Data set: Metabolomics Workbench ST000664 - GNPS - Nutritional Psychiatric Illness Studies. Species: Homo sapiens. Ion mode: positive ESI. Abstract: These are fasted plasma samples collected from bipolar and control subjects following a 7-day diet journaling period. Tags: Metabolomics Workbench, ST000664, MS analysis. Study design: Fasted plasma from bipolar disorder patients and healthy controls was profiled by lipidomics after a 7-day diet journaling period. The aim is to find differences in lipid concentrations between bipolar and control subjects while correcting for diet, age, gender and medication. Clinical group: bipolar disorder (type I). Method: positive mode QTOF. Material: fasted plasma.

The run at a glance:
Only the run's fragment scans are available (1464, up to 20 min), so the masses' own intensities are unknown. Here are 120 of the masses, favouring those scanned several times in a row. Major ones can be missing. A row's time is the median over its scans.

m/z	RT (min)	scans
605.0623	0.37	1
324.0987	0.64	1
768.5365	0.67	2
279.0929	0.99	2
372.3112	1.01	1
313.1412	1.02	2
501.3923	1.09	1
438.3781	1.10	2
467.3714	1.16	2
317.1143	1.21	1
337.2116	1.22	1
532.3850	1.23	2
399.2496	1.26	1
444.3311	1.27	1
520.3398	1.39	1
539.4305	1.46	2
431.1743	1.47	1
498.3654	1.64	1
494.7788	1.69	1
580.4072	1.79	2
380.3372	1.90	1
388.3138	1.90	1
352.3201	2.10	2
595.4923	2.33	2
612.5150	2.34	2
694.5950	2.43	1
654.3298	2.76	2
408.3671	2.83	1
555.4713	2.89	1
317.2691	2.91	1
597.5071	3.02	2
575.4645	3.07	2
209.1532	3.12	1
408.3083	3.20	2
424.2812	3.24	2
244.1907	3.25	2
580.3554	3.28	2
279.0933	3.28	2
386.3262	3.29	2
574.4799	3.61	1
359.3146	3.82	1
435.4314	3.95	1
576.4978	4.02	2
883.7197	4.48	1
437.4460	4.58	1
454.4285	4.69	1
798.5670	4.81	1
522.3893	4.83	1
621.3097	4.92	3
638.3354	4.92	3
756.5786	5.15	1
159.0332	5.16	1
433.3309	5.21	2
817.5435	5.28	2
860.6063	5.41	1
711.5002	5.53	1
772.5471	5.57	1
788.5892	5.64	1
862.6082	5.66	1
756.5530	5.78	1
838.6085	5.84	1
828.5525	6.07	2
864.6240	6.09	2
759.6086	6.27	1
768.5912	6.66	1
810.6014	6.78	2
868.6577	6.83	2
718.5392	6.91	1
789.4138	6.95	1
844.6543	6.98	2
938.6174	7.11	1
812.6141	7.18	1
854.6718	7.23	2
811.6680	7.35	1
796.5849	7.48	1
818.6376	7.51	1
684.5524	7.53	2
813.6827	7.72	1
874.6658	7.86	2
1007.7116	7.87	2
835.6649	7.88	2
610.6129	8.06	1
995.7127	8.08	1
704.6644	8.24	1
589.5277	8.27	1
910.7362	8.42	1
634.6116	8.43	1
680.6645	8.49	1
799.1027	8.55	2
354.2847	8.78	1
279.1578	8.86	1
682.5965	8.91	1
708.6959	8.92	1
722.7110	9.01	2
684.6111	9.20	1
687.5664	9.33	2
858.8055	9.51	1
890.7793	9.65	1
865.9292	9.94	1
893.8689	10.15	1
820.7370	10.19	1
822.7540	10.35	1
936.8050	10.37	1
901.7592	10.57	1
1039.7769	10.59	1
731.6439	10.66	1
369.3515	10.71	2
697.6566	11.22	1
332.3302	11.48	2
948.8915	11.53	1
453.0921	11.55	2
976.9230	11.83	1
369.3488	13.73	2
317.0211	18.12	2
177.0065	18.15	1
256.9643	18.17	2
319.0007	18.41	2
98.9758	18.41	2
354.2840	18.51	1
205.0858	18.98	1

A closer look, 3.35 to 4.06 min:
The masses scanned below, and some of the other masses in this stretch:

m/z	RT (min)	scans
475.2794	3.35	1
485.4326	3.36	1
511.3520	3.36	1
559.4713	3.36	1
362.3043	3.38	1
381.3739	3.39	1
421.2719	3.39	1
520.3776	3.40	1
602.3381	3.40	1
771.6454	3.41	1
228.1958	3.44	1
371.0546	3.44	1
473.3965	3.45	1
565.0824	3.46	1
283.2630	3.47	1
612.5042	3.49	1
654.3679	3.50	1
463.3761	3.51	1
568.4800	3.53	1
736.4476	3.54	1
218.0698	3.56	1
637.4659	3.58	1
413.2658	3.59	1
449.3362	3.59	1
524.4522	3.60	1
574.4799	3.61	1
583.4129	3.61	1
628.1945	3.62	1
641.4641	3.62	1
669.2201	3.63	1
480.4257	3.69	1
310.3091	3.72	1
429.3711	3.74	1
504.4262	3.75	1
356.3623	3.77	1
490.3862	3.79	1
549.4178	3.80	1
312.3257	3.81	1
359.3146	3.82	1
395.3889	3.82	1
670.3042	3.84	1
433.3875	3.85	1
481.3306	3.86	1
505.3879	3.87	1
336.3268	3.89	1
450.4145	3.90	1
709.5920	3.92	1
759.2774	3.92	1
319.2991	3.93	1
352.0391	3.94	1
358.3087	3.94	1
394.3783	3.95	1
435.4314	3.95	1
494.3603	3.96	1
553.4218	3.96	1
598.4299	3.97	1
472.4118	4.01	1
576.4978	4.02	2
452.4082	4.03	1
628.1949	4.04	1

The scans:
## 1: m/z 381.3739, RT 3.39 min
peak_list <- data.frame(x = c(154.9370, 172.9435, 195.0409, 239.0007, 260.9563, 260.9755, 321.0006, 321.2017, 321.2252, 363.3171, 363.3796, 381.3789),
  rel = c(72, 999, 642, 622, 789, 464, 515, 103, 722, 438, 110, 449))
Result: Best ion formula, uncertain: C25H49O2+. A better scan would help confirm this. Some main peaks are unassigned, so the spectrum may be mixed.

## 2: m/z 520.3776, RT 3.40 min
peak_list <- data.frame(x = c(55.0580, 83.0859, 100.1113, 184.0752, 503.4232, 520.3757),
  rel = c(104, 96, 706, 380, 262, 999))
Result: Best ion formula, uncertain: C27H55NO6P+. A better scan would help confirm this.
Fragment ions:
- 83.0859 C6H11+
- 100.1113 C6H14N+
- 520.3757 precursor

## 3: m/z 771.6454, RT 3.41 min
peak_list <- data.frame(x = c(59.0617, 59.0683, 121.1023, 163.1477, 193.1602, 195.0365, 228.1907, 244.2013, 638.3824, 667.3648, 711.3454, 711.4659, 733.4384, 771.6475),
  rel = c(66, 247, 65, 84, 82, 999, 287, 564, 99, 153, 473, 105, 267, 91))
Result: Low-mass fragments fit 121.1023 C9H13+, 59.0617 C2H7N2+. Formula: undetermined. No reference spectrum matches.

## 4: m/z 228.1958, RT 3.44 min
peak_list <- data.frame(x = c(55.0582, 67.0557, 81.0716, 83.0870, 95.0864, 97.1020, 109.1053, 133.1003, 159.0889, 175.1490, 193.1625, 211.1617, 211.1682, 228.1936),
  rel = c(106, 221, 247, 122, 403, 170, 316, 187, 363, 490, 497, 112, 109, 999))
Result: Low-mass fragments fit 97.1020 C7H13+, 95.0864 C7H11+, 83.0870 C6H11+, 67.0557 C5H7+. Formula: undetermined. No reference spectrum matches.

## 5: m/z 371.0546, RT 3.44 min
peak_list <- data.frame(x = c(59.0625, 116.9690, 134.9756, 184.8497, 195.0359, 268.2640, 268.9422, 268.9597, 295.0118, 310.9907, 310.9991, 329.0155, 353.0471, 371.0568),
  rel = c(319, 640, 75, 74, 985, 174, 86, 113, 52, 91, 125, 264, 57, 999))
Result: Best ion formula, uncertain: C22H11O6+. May be an in-source fragment. Some main peaks are unassigned, so the spectrum may be mixed.

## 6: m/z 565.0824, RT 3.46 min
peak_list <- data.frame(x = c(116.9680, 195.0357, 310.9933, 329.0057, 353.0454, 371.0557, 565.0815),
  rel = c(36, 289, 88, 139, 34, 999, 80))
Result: Tentative formulas, best first: C16H27N2O16P2+, score 0.21; C27H22N2O8PS+, score 0.13. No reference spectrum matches.

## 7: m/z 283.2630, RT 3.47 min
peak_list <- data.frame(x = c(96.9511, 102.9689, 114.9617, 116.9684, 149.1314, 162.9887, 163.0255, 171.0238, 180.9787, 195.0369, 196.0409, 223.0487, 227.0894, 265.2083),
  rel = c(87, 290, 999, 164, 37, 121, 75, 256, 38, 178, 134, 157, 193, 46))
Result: Best ion formula, uncertain: C18H35O2+. Some main peaks are unassigned, so the spectrum may be mixed.

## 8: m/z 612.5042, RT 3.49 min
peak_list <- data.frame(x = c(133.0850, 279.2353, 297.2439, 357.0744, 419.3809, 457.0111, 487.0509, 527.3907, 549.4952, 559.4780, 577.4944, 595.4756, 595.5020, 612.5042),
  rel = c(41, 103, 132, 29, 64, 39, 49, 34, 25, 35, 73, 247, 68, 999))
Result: Best ion formula, uncertain: C32H70NO9+. A better scan would help confirm this.
Fragment ions:
- 297.2439 C18H33O3+
- 595.4756 C32H67O9+ loss of NH3
- 612.5042 precursor

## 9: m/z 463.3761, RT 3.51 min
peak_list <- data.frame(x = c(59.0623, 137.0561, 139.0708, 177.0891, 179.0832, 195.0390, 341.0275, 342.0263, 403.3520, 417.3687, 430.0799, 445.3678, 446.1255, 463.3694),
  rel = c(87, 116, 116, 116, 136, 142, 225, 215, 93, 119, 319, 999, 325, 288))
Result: Composition C29H51O4+; not identified further. A better scan would help confirm this.

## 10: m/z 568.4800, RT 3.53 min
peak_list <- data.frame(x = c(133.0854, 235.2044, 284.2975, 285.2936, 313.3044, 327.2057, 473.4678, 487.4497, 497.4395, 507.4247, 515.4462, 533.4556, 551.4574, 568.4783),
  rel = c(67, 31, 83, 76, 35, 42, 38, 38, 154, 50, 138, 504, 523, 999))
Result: Best ion formula, uncertain: C30H66NO8+. This spectrum alone may not be enough to confirm it.

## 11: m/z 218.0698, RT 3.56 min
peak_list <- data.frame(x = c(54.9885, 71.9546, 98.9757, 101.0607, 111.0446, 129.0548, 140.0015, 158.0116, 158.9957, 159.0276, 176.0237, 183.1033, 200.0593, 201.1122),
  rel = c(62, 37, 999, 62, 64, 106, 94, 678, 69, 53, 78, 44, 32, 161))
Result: Reads as calcium adduct ion (CaC7H16NO4+).

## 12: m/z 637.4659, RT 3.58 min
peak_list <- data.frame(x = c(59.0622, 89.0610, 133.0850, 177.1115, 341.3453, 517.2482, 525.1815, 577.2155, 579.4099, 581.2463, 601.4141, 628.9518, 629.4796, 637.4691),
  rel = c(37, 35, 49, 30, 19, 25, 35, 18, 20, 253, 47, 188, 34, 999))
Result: Low-mass fragments fit 89.0610 C4H9O2+. Formula: undetermined. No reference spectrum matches.

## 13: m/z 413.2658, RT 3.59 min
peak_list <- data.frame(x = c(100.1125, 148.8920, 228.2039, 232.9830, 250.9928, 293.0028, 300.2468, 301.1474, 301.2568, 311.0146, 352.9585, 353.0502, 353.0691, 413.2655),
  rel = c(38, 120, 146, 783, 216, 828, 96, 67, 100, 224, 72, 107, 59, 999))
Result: Best ion formula, uncertain: C24H38NaO4+. Some main peaks are unassigned, so the spectrum may be mixed.

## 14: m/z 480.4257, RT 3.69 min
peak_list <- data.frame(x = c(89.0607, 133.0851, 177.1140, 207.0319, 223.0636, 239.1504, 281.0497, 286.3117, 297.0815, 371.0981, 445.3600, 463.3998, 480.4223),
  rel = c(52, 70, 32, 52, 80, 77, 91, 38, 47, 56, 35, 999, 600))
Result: [M+NH4]+ of C26H54O6; a weak lead is 2-[2-[2-[2-(2-hexadecoxyethoxy)ethoxy]ethoxy]ethoxy]ethanol, CCCCCCCCCCCCCCCCOCCOCCOCCOCCOCCO or something close to it. Class: Organooxygen compounds.
Fragment ions:
- 239.1504 C10H23O6+
- 463.3998 C26H55O6+ loss of NH3
- 480.4223 precursor

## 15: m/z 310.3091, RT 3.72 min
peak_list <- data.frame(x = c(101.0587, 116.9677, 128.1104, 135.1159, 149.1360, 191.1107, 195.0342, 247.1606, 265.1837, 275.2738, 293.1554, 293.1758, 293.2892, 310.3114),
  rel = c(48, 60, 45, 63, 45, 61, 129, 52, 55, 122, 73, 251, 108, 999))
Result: Composition C20H40NO+; not identified further. A better scan would help confirm this.

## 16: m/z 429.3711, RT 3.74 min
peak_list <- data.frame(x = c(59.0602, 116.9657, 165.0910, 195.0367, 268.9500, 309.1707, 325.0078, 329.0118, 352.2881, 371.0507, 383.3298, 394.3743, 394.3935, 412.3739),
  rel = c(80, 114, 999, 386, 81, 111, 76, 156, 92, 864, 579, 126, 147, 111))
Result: Precursor loses C2H6O to 383.3298. Low-mass fragments fit 59.0602 C2H7N2+. Formula: undetermined. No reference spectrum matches.

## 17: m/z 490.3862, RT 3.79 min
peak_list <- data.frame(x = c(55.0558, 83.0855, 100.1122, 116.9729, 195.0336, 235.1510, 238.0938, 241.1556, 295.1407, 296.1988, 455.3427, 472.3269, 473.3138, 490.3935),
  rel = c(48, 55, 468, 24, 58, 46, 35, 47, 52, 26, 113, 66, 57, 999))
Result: Best ion formula, uncertain: C30H52NO4+. Class: Steroids and steroid derivatives. A better scan would help confirm this.
Fragment ions:
- 83.0855 C6H11+
- 100.1122 C6H14N+
- 490.3935 precursor

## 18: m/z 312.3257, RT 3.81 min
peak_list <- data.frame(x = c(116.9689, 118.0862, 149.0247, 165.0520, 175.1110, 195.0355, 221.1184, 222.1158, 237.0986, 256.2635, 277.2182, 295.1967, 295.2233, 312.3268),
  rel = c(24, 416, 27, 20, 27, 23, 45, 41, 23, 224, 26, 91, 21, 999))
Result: Precursor loses C4H8 to 256.2635. Formula: undetermined. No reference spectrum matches.

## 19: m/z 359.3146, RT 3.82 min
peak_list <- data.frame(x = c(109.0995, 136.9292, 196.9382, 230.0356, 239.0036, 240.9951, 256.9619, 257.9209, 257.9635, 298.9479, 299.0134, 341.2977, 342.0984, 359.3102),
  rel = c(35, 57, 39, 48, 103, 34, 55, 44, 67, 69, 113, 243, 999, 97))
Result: Best ion formula, uncertain: C21H43O4+. A better scan would help confirm this.

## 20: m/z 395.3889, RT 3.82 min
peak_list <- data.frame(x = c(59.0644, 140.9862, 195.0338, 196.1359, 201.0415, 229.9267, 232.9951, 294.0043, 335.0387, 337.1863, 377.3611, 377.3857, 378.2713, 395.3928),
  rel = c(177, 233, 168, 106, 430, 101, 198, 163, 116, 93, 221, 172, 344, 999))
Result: Best ion formula, uncertain: C26H51O2+. A better scan would help confirm this.

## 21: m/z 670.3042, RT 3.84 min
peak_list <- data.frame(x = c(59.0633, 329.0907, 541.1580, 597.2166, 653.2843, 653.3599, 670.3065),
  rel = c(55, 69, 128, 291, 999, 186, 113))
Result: Precursor loses NH3 to 653.2843. Tentative formulas, best first: C32H48NO14+, score 0.17. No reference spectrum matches.

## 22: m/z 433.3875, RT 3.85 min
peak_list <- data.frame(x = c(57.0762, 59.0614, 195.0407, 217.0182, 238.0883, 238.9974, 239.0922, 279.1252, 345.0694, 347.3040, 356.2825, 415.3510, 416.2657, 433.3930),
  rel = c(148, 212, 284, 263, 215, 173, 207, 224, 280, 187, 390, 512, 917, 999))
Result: Best ion formula, uncertain: C25H53O5+. Another ion of the same compound would help confirm this.

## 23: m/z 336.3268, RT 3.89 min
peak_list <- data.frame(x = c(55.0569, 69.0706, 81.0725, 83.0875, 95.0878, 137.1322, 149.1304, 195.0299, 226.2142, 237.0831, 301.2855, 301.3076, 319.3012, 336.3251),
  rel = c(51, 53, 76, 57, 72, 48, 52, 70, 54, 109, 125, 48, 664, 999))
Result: Composition C22H42NO+; not identified further.
Fragment ions:
- 69.0706 C5H9+
- 137.1322 C10H17+ loss of C12H25NO
- 319.3012 C22H39O+ loss of NH3
- 336.3251 precursor

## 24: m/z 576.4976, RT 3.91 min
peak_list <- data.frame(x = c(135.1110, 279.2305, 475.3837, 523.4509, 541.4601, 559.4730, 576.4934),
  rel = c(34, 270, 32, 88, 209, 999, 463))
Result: Likely formula C36H62O4 ([M+NH4]+, ion C36H66NO4+).
Fragment ions:
- 279.2305 C18H31O2+
- 523.4509 C36H59O2+ loss of 2 H2O + NH3
- 541.4601 C36H61O3+ loss of H2O + NH3
- 559.4730 C36H63O4+ loss of NH3
- 576.4934 precursor

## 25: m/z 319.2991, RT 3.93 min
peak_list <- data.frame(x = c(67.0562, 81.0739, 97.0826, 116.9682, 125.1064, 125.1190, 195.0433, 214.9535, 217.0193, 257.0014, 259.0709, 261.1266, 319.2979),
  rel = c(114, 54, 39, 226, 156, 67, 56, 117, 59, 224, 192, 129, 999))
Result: Best ion formula, uncertain: C22H39O+. A better scan would help confirm this.

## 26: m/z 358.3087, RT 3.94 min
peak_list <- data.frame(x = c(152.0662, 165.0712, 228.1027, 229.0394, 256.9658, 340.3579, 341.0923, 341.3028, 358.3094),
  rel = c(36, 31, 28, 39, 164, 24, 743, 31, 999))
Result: Composition C22H41NNaO+; not identified further. Another ion of the same compound would help confirm this.

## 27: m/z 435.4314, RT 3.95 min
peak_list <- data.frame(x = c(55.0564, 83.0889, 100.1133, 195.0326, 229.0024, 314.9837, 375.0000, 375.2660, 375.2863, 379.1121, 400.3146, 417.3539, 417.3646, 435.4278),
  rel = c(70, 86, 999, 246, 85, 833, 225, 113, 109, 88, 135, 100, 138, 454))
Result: Best ion formula, uncertain: C28H55N2O+. A better scan would help confirm this.

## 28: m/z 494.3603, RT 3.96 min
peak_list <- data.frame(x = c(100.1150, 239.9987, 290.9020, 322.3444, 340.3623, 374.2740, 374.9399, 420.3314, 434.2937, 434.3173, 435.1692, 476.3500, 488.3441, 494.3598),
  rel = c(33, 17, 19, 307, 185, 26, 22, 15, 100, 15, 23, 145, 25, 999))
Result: Composition C25H53NO6P+; not identified further. A better scan would help confirm this.

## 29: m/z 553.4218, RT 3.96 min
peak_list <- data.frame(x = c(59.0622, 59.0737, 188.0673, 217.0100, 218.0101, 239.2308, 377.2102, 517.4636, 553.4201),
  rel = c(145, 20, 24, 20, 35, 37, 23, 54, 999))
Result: Best ion formula, uncertain: C31H57N2O6+. Another ion of the same compound would help confirm this.

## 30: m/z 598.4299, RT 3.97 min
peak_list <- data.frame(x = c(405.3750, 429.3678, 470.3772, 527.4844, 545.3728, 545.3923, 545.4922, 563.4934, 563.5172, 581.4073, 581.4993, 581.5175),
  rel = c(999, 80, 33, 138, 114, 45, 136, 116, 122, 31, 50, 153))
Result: Likely formula C33H56O8 ([M+NH4]+, ion C33H60NO8+). A better scan would help confirm this.
Ranked candidates for C33H56O8 [M+NH4]+:
- CCCCCCCCCCCCCCCCCCCCCc1cc(O)cc(OC2OC(C(=O)O)C(O)C(O)C2O)c1 (in silico): 0.17
- something else: 0.83
Fragment ions:
- 405.3750 C27H49O2+ loss of C6H11NO6

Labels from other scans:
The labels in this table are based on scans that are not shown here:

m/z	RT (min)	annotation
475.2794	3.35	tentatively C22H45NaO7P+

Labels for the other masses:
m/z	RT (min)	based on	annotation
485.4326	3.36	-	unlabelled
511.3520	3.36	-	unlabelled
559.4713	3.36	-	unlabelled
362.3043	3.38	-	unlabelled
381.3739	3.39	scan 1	tentatively C25H49O2+ (the spectrum may be mixed)
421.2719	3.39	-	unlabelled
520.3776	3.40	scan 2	tentatively C27H55NO6P+
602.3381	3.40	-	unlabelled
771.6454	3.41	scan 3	unlabelled
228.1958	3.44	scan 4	unlabelled
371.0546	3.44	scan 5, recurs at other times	tentatively C22H11O6+ (the spectrum may be mixed) (perhaps background, or a peak's tail)
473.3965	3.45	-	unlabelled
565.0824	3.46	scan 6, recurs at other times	unlabelled (perhaps background, or a peak's tail)
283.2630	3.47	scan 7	tentatively C18H35O2+ (the spectrum may be mixed)
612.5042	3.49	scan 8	tentatively C32H70NO9+
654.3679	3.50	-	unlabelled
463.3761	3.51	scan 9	probably C29H51O4+
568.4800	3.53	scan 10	tentatively C30H66NO8+
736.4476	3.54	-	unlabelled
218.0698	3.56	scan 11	probably a calcium adduct ion
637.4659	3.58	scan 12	unlabelled
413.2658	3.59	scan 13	tentatively C24H38NaO4+ (the spectrum may be mixed)
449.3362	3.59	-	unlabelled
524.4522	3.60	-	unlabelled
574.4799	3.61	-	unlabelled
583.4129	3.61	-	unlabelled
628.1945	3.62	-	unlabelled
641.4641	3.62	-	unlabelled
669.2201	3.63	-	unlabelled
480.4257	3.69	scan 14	tentatively 2-[2-[2-[2-(2-hexadecoxyethoxy)ethoxy]ethoxy]ethoxy]ethanol or an isomer, C26H54O6 [M+NH4]+, usually a lab contaminant
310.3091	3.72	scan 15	probably C20H40NO+
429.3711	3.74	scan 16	unlabelled
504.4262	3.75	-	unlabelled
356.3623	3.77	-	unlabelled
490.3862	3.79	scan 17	tentatively C30H52NO4+
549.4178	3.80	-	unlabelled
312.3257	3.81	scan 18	unlabelled
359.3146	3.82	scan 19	tentatively C21H43O4+
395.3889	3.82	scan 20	tentatively C26H51O2+
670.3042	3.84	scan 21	unlabelled
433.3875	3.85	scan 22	tentatively C25H53O5+
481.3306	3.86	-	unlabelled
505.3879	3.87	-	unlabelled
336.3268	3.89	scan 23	C22H42NO+
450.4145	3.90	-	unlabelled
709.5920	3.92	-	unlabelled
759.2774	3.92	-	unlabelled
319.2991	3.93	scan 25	tentatively C22H39O+
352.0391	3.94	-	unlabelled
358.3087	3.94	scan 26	probably C22H41NNaO+
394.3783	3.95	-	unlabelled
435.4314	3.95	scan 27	tentatively C28H55N2O+
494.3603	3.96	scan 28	probably C25H53NO6P+
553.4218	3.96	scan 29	tentatively C31H57N2O6+
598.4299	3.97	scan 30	probably C33H56O8 [M+NH4]+
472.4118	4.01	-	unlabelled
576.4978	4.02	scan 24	probably C36H62O4 [M+NH4]+
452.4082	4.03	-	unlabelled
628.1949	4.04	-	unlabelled